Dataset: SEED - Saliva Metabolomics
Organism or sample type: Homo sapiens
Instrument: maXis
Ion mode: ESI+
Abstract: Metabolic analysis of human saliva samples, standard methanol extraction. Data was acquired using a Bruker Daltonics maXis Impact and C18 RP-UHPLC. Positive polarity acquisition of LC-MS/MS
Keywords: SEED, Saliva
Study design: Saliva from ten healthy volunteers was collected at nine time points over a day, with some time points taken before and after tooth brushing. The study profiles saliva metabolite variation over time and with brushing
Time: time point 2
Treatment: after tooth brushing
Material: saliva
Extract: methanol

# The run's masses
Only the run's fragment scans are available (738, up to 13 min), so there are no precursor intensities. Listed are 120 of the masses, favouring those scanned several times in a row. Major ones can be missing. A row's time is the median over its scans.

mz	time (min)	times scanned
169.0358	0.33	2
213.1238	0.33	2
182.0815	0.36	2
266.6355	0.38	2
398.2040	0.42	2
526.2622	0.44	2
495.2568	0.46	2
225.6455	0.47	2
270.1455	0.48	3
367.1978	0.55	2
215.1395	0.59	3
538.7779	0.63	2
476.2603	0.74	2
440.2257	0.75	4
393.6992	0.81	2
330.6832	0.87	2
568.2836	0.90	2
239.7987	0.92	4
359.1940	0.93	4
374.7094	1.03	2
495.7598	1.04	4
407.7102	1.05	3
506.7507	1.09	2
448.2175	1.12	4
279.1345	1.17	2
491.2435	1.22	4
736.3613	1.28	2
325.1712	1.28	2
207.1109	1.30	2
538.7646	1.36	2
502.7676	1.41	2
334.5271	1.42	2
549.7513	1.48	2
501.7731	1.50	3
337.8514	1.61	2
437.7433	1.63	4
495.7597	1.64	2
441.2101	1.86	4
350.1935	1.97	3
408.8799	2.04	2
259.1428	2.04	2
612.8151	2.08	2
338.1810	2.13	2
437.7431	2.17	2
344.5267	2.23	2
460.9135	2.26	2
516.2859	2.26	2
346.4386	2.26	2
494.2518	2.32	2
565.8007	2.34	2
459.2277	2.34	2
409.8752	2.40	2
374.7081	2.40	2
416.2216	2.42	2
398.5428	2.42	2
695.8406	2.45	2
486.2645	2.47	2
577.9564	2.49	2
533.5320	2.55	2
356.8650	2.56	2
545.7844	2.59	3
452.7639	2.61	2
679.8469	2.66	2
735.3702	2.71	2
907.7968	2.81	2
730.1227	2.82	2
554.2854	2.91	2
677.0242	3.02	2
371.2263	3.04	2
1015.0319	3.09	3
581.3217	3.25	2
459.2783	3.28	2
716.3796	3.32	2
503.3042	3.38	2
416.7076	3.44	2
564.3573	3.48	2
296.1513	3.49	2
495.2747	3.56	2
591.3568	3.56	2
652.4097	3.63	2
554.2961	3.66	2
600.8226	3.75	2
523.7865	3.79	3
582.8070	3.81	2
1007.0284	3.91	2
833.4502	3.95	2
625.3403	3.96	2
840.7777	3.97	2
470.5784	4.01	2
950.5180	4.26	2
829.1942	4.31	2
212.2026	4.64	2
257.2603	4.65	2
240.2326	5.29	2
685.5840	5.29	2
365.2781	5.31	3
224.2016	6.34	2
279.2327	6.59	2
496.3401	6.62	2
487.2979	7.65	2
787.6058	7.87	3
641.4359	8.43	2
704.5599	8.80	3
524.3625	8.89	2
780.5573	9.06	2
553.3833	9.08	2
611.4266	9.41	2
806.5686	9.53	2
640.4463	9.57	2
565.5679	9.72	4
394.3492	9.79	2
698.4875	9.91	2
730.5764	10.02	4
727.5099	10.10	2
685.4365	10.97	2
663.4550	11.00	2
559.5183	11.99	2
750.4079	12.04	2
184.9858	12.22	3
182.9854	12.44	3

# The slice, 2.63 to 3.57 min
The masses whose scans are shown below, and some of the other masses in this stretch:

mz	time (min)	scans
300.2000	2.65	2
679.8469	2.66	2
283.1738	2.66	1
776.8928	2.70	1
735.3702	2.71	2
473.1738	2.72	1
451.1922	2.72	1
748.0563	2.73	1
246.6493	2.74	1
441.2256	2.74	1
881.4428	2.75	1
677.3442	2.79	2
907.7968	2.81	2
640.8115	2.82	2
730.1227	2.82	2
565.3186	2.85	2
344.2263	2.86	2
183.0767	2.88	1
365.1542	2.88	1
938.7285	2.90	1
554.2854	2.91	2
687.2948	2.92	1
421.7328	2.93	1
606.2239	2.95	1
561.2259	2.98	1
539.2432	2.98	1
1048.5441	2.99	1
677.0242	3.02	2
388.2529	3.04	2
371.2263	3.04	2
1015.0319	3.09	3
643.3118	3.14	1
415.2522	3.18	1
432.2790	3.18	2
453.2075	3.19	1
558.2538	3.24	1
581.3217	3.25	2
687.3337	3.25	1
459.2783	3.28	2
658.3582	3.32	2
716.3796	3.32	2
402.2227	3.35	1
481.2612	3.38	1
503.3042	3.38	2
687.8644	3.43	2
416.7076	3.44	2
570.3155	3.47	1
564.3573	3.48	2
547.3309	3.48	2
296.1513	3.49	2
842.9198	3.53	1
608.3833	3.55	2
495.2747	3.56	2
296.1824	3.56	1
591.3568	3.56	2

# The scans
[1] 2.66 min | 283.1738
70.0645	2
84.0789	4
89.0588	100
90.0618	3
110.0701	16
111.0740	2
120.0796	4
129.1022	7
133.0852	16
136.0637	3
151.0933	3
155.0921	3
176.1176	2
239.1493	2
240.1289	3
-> [M+H]+ of C12H26O7, probably Hexaethylene glycol, OCCOCCOCCOCCOCCOCCO. Likely class: Organooxygen compounds.
Peak assignments:
133.0852 C6H13O3+ from *CCOCCOCCO
89.0588 C4H9O2+ from *CCOCCO
Possible structures for C12H26O7 [M+H]+ (probability):
Hexaethylene glycol, OCCOCCOCCOCCOCCOCCO 0.85
none of these 0.15

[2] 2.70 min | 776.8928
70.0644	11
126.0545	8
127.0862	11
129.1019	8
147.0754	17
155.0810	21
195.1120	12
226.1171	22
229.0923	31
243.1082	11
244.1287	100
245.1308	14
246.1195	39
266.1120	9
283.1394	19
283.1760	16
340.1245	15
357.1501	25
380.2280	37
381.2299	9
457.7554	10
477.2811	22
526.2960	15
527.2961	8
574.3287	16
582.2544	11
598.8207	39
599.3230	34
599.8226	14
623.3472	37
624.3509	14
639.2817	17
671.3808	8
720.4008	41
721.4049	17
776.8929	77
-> Low-mass fragments fit 70.0644 C4H8N+. Formula: undetermined. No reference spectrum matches.

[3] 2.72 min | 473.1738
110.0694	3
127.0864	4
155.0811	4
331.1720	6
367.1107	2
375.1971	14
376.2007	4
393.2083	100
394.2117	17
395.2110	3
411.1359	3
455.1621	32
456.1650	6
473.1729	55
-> Ion C16H35NaO12P+, likely [M+Na]+ of C16H35O12P; structure open. This scan alone may not settle the call.
Peak assignments:
473.1729 C16H35NaO12P+ precursor
455.1621 C16H33NaO11P+
393.2083 C16H34NaO9+
375.1971 C16H32NaO8+
331.1720 C14H28NaO7+
Possible structures for C16H35O12P [M+Na]+ (probability):
O=P(O)(O)OCCOCCOCCOCCOCCOCCOCCOCCO (in silico) 0.14
none of these 0.86

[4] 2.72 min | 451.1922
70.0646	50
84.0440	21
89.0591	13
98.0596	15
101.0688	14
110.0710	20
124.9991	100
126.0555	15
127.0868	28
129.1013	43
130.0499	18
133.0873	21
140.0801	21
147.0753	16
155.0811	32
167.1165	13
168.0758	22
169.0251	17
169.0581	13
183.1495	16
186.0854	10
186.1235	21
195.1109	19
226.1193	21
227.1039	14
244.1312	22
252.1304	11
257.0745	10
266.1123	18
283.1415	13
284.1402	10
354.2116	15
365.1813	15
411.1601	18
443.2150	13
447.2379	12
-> Elutes with scan 3, and the two masses fit one molecule, C16H35O12P, as [M+Na]+ there and [M+H]+ here. Without that clue: Precursor loses C12H20O10 to 127.0868. Low-mass fragments fit 89.0591 C4H9O2+, 70.0646 C4H8N+. Often a marker: 70.0646 (proline immonium); isomers are possible. Formula: undetermined. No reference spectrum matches.

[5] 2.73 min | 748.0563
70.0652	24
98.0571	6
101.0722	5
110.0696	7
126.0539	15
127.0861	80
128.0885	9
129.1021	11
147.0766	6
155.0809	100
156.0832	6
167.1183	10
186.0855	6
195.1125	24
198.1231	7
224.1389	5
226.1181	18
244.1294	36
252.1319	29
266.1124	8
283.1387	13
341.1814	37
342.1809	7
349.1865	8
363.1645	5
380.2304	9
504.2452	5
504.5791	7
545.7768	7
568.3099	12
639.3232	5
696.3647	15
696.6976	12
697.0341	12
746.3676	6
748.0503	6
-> Low-mass fragments fit 101.0722 C4H9N2O+, 70.0652 C4H8N+. Often a marker: 70.0652 (proline immonium); isomers are possible. Formula: undetermined. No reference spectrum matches.

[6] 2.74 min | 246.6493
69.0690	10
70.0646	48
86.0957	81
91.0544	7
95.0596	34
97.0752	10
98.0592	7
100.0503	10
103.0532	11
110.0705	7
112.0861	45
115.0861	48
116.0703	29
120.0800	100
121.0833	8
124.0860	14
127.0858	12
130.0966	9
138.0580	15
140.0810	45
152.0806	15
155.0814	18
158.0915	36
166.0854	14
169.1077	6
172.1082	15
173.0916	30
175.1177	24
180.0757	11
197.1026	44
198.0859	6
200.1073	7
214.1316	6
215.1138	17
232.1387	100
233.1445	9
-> Formula: undetermined. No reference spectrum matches.

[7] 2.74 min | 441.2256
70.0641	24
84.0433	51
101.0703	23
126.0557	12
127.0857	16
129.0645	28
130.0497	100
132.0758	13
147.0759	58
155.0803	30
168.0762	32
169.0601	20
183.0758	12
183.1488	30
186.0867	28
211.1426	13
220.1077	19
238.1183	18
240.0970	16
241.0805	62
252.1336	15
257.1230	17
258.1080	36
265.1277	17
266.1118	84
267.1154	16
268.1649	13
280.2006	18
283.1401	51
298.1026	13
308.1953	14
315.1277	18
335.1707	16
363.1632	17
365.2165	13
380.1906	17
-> Low-mass fragments fit 101.0703 C4H9N2O+, 70.0641 C4H8N+. Often a marker: 70.0641 (proline immonium); isomers are possible. Formula: undetermined. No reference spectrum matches.

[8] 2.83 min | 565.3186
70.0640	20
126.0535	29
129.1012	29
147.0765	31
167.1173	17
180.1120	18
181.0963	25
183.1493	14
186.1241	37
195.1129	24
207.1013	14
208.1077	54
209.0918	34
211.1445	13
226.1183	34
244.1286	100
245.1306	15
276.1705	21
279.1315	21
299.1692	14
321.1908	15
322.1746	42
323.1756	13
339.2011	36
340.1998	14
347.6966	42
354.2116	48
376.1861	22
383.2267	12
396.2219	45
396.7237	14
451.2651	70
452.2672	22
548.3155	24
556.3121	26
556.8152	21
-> Low-mass fragments fit 70.0640 C4H8N+. Often a marker: 70.0640 (proline immonium); isomers are possible. Formula: undetermined. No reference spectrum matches.

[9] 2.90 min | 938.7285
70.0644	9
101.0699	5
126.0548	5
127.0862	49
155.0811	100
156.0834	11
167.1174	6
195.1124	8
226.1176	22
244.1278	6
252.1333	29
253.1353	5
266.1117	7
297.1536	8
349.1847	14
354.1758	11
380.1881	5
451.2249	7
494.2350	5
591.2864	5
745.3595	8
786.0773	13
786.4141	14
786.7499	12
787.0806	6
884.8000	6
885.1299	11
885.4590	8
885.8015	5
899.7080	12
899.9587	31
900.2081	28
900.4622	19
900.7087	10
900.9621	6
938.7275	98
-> Low-mass fragments fit 101.0699 C4H9N2O+, 70.0644 C4H8N+. Formula: undetermined. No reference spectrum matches.

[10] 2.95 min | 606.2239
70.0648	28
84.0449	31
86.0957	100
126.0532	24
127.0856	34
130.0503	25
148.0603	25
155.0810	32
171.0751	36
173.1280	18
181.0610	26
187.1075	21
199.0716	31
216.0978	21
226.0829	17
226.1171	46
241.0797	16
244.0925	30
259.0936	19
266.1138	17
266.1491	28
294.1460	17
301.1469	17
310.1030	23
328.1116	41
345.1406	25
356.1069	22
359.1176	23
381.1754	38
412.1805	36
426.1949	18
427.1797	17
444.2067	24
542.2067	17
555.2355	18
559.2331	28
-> Precursor loses CH2O2 + H2O to 542.2067. Low-mass fragments fit 86.0957 C5H12N+, 84.0449 C4H6NO+, 70.0648 C4H8N+. Often a marker: 86.0957 (leucine or isoleucine immonium), 84.0449 (glutamate or glutamine fragment), 70.0648 (proline immonium); isomers are possible. Formula: undetermined. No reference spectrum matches.

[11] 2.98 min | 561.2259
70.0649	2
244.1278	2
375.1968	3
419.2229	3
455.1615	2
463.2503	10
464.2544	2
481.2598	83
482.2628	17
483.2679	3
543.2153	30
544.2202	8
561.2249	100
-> Ion C20H43NaO14P+, likely [M+Na]+ of C20H43O14P; structure open.
Peak assignments:
561.2249 C20H43NaO14P+ precursor
543.2153 C20H41NaO13P+
481.2598 C20H42NaO11+
463.2503 C20H40NaO10+
Possible structures for C20H43O14P [M+Na]+ (probability):
O=P(O)(O)OCCOCCOCCOCCOCCOCCOCCOCCOCCOCCO (in silico) 0.16
none of these 0.84

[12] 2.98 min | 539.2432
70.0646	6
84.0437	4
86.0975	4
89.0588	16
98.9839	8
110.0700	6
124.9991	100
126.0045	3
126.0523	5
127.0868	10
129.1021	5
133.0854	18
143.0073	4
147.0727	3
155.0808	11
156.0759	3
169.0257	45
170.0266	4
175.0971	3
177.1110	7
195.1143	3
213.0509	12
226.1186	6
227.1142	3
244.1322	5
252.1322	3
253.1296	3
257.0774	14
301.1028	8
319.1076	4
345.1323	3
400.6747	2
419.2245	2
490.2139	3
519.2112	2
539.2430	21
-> Appears at about the same time as scan 11, and together they fit one molecule, C20H43O14P, as [M+Na]+ there and [M+H]+ here. So this ion is probably C20H44O14P+.
Peak assignments:
539.2430 C20H44O14P+ precursor
301.1028 C10H22O8P+
257.0774 C8H18O7P+
213.0509 C6H14O6P+
177.1110 C8H17O4+
169.0257 C4H10O5P+
133.0854 C6H13O3+
124.9991 C2H6O4P+
98.9839 H4O4P+
89.0588 C4H9O2+
Possible structures for C20H43O14P [M+H]+ (probability):
O=P(O)(O)OCCOCCOCCOCCOCCOCCOCCOCCOCCOCCO (in silico) 0.09
O=P(O)(OCCOCCOCCOCCOCCO)OCCOCCOCCOCCOCCO (in silico) 0.08
none of these 0.83

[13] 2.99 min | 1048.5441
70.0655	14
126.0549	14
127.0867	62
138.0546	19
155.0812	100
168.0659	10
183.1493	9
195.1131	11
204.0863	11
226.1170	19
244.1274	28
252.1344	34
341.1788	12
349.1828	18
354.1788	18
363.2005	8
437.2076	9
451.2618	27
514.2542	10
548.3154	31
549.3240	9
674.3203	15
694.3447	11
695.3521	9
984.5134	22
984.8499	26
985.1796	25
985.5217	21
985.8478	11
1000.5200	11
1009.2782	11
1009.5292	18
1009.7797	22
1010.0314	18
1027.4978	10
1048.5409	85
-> Low-mass fragments fit 70.0655 C4H8N+. Formula: undetermined. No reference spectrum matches.

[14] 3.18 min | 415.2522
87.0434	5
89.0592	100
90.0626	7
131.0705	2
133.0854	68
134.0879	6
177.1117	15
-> Formula C18H38O10, ion [M+H]+. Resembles Nonaethylene glycol (OCCOCCOCCOCCOCCOCCOCCOCCOCCO) but not peak for peak; possibly an isomer.
Peak assignments:
177.1117 C8H17O4+
133.0854 C6H13O3+
131.0705 C6H11O3+
89.0592 C4H9O2+
87.0434 C4H7O2+

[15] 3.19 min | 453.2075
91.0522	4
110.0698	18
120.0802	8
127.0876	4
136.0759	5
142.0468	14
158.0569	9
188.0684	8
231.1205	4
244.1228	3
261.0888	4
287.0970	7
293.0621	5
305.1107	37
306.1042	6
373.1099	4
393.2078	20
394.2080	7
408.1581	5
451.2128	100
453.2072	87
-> Appears at about the same time as scan 14, and together they fit one molecule, C18H38O10, as [M+H]+ there and [M+K]+ here. The ion is then C18H38KO10+.

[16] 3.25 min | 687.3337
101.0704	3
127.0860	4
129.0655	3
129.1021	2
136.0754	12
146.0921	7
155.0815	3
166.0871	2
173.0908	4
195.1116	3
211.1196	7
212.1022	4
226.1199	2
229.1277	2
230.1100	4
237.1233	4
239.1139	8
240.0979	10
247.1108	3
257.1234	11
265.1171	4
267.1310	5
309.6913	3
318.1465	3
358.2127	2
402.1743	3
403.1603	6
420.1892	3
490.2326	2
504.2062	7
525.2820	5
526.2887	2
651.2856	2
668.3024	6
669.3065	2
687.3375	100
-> Precursor loses C6H10O5 to 525.2820. Low-mass fragments fit 101.0704 C4H9N2O+. Formula: undetermined. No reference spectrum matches.

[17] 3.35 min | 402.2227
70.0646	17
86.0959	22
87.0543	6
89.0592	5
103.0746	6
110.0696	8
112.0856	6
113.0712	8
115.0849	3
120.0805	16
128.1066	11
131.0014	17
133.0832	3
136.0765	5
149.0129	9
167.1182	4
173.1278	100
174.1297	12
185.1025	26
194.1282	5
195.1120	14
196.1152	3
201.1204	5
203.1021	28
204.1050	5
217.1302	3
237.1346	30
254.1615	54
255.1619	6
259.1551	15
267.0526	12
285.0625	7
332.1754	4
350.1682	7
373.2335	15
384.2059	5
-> Low-mass fragments fit 113.0712 C5H9N2O+, 87.0543 C3H7N2O+, 86.0959 C5H12N+, 70.0646 C4H8N+. Often a marker: 86.0959 (leucine or isoleucine immonium), 70.0646 (proline immonium); isomers are possible. Formula: undetermined. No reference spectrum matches.

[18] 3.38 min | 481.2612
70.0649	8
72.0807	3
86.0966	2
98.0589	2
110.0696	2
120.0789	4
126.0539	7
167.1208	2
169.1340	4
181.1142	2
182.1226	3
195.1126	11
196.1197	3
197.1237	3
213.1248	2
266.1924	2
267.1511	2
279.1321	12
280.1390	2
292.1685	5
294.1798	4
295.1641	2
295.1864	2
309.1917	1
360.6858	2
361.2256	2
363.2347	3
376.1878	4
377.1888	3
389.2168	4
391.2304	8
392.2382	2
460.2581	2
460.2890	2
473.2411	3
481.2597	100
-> Low-mass fragments fit 86.0966 C5H12N+, 72.0807 C4H10N+, 70.0649 C4H8N+. Often a marker: 70.0649 (proline immonium); isomers are possible. Formula: undetermined. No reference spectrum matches.

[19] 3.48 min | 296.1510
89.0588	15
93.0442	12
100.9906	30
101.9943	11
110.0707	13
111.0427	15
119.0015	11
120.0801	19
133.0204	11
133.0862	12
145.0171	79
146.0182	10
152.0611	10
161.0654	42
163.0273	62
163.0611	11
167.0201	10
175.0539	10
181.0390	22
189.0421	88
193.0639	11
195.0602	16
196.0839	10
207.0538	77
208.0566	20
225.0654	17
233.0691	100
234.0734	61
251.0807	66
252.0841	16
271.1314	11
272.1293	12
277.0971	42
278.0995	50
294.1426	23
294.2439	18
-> Low-mass fragments fit 89.0588 C4H9O2+. Often a marker: 89.0588 (polyethylene glycol unit); isomers are possible. Candidate ion formulas, none certain: C15H22NO5+ 0.15. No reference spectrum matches.

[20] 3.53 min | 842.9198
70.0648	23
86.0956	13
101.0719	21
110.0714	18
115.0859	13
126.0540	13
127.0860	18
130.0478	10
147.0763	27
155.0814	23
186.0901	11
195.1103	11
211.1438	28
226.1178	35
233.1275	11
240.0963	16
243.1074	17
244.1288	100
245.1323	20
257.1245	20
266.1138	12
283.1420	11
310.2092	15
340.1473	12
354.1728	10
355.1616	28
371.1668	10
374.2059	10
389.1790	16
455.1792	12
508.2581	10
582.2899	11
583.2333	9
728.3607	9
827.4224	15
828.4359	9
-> Low-mass fragments fit 115.0859 C5H11N2O+, 101.0719 C4H9N2O+, 86.0956 C5H12N+, 70.0648 C4H8N+. Often a marker: 70.0648 (proline immonium); isomers are possible. Formula: undetermined. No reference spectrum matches.

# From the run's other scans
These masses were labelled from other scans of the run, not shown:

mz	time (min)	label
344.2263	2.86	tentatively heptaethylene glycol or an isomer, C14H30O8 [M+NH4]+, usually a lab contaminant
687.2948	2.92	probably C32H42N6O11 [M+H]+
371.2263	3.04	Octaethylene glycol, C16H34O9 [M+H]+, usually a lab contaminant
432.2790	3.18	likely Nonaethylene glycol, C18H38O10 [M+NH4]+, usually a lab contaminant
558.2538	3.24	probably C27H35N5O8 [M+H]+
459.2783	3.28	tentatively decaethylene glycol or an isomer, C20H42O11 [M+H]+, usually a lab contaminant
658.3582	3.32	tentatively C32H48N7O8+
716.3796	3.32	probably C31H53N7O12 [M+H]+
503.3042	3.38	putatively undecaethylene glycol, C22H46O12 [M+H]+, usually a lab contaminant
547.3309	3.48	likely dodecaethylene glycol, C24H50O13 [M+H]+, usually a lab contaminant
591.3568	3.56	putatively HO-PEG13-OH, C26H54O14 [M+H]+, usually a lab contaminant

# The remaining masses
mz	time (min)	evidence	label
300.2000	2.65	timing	probably [M+NH4]+ of the molecule that gives 283.1738 (likely Hexaethylene glycol), usually a lab contaminant
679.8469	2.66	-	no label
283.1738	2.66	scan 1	likely Hexaethylene glycol, C12H26O7 [M+H]+, usually a lab contaminant
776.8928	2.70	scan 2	no label
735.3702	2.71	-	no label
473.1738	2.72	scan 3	probably C16H35O12P [M+Na]+
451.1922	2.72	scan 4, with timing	probably [M+H]+ of the molecule that gives 473.1738 (C16H35O12P)
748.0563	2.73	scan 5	no label
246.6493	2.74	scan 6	no label
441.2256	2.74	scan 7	no label
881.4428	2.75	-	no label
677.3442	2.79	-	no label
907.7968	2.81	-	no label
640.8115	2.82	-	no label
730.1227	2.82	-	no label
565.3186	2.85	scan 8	no label
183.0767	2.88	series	likely an ethoxylated polymer, one of a series 44.026 Da apart in neutral mass
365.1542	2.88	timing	probably [M+K]+ of the molecule that gives 344.2263 (tentatively heptaethylene glycol or an isomer), usually a lab contaminant
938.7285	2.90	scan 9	no label
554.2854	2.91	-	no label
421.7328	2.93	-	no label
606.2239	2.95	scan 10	no label
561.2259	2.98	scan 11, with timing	probably [M+Na]+ of the molecule that gives 539.2432 (C20H43O14P)
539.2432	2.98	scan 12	probably C20H43O14P [M+H]+
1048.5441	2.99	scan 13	no label
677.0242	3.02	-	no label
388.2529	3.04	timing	probably [M+NH4]+ of the molecule that gives 371.2263 (Octaethylene glycol), usually a lab contaminant
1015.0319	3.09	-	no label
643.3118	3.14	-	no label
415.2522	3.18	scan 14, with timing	probably [M+H]+ of the molecule that gives 432.2790 (likely Nonaethylene glycol), usually a lab contaminant
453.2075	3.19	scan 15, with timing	probably [M+K]+ of the molecule that gives 432.2790 (likely Nonaethylene glycol), usually a lab contaminant
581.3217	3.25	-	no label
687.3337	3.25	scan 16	no label
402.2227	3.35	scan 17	no label
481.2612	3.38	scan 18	no label
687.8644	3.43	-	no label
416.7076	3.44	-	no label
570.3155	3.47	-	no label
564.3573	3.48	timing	probably [M+NH4]+ of the molecule that gives 547.3309 (likely dodecaethylene glycol), usually a lab contaminant
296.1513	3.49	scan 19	no label
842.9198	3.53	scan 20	no label
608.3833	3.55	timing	probably [M+NH4]+ of the molecule that gives 591.3568 (putatively HO-PEG13-OH), usually a lab contaminant
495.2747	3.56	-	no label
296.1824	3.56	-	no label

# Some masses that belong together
- At 2.66 min, 2 masses probably come from one molecule, likely Hexaethylene glycol (C12H26O7), usually a lab contaminant: 283.1738 [M+H]+ and 300.2000 [M+NH4]+.
- At 2.72 min, 2 masses probably come from one molecule, C16H35O12P: 473.1738 [M+Na]+ and 451.1922 [M+H]+.
- At 2.86 min, 2 masses probably come from one molecule, tentatively heptaethylene glycol or an isomer (C14H30O8), usually a lab contaminant: 344.2263 [M+NH4]+ and 365.1542 [M+K]+.
- At 2.98 min, 2 masses probably come from one molecule, C20H43O14P: 539.2432 [M+H]+ and 561.2259 [M+Na]+.
- At 3.04 min, 2 masses probably come from one molecule, Octaethylene glycol (C16H34O9), usually a lab contaminant: 371.2263 [M+H]+ and 388.2529 [M+NH4]+.
- At 3.18 min, 3 masses probably come from one molecule, likely Nonaethylene glycol (C18H38O10), usually a lab contaminant: 432.2790 [M+NH4]+, 415.2522 [M+H]+ and 453.2075 [M+K]+.
- At 3.48 min, 2 masses probably come from one molecule, likely dodecaethylene glycol (C24H50O13), usually a lab contaminant: 547.3309 [M+H]+ and 564.3573 [M+NH4]+.
- At 3.56 min, 2 masses probably come from one molecule, putatively HO-PEG13-OH (C26H54O14), usually a lab contaminant: 591.3568 [M+H]+ and 608.3833 [M+NH4]+.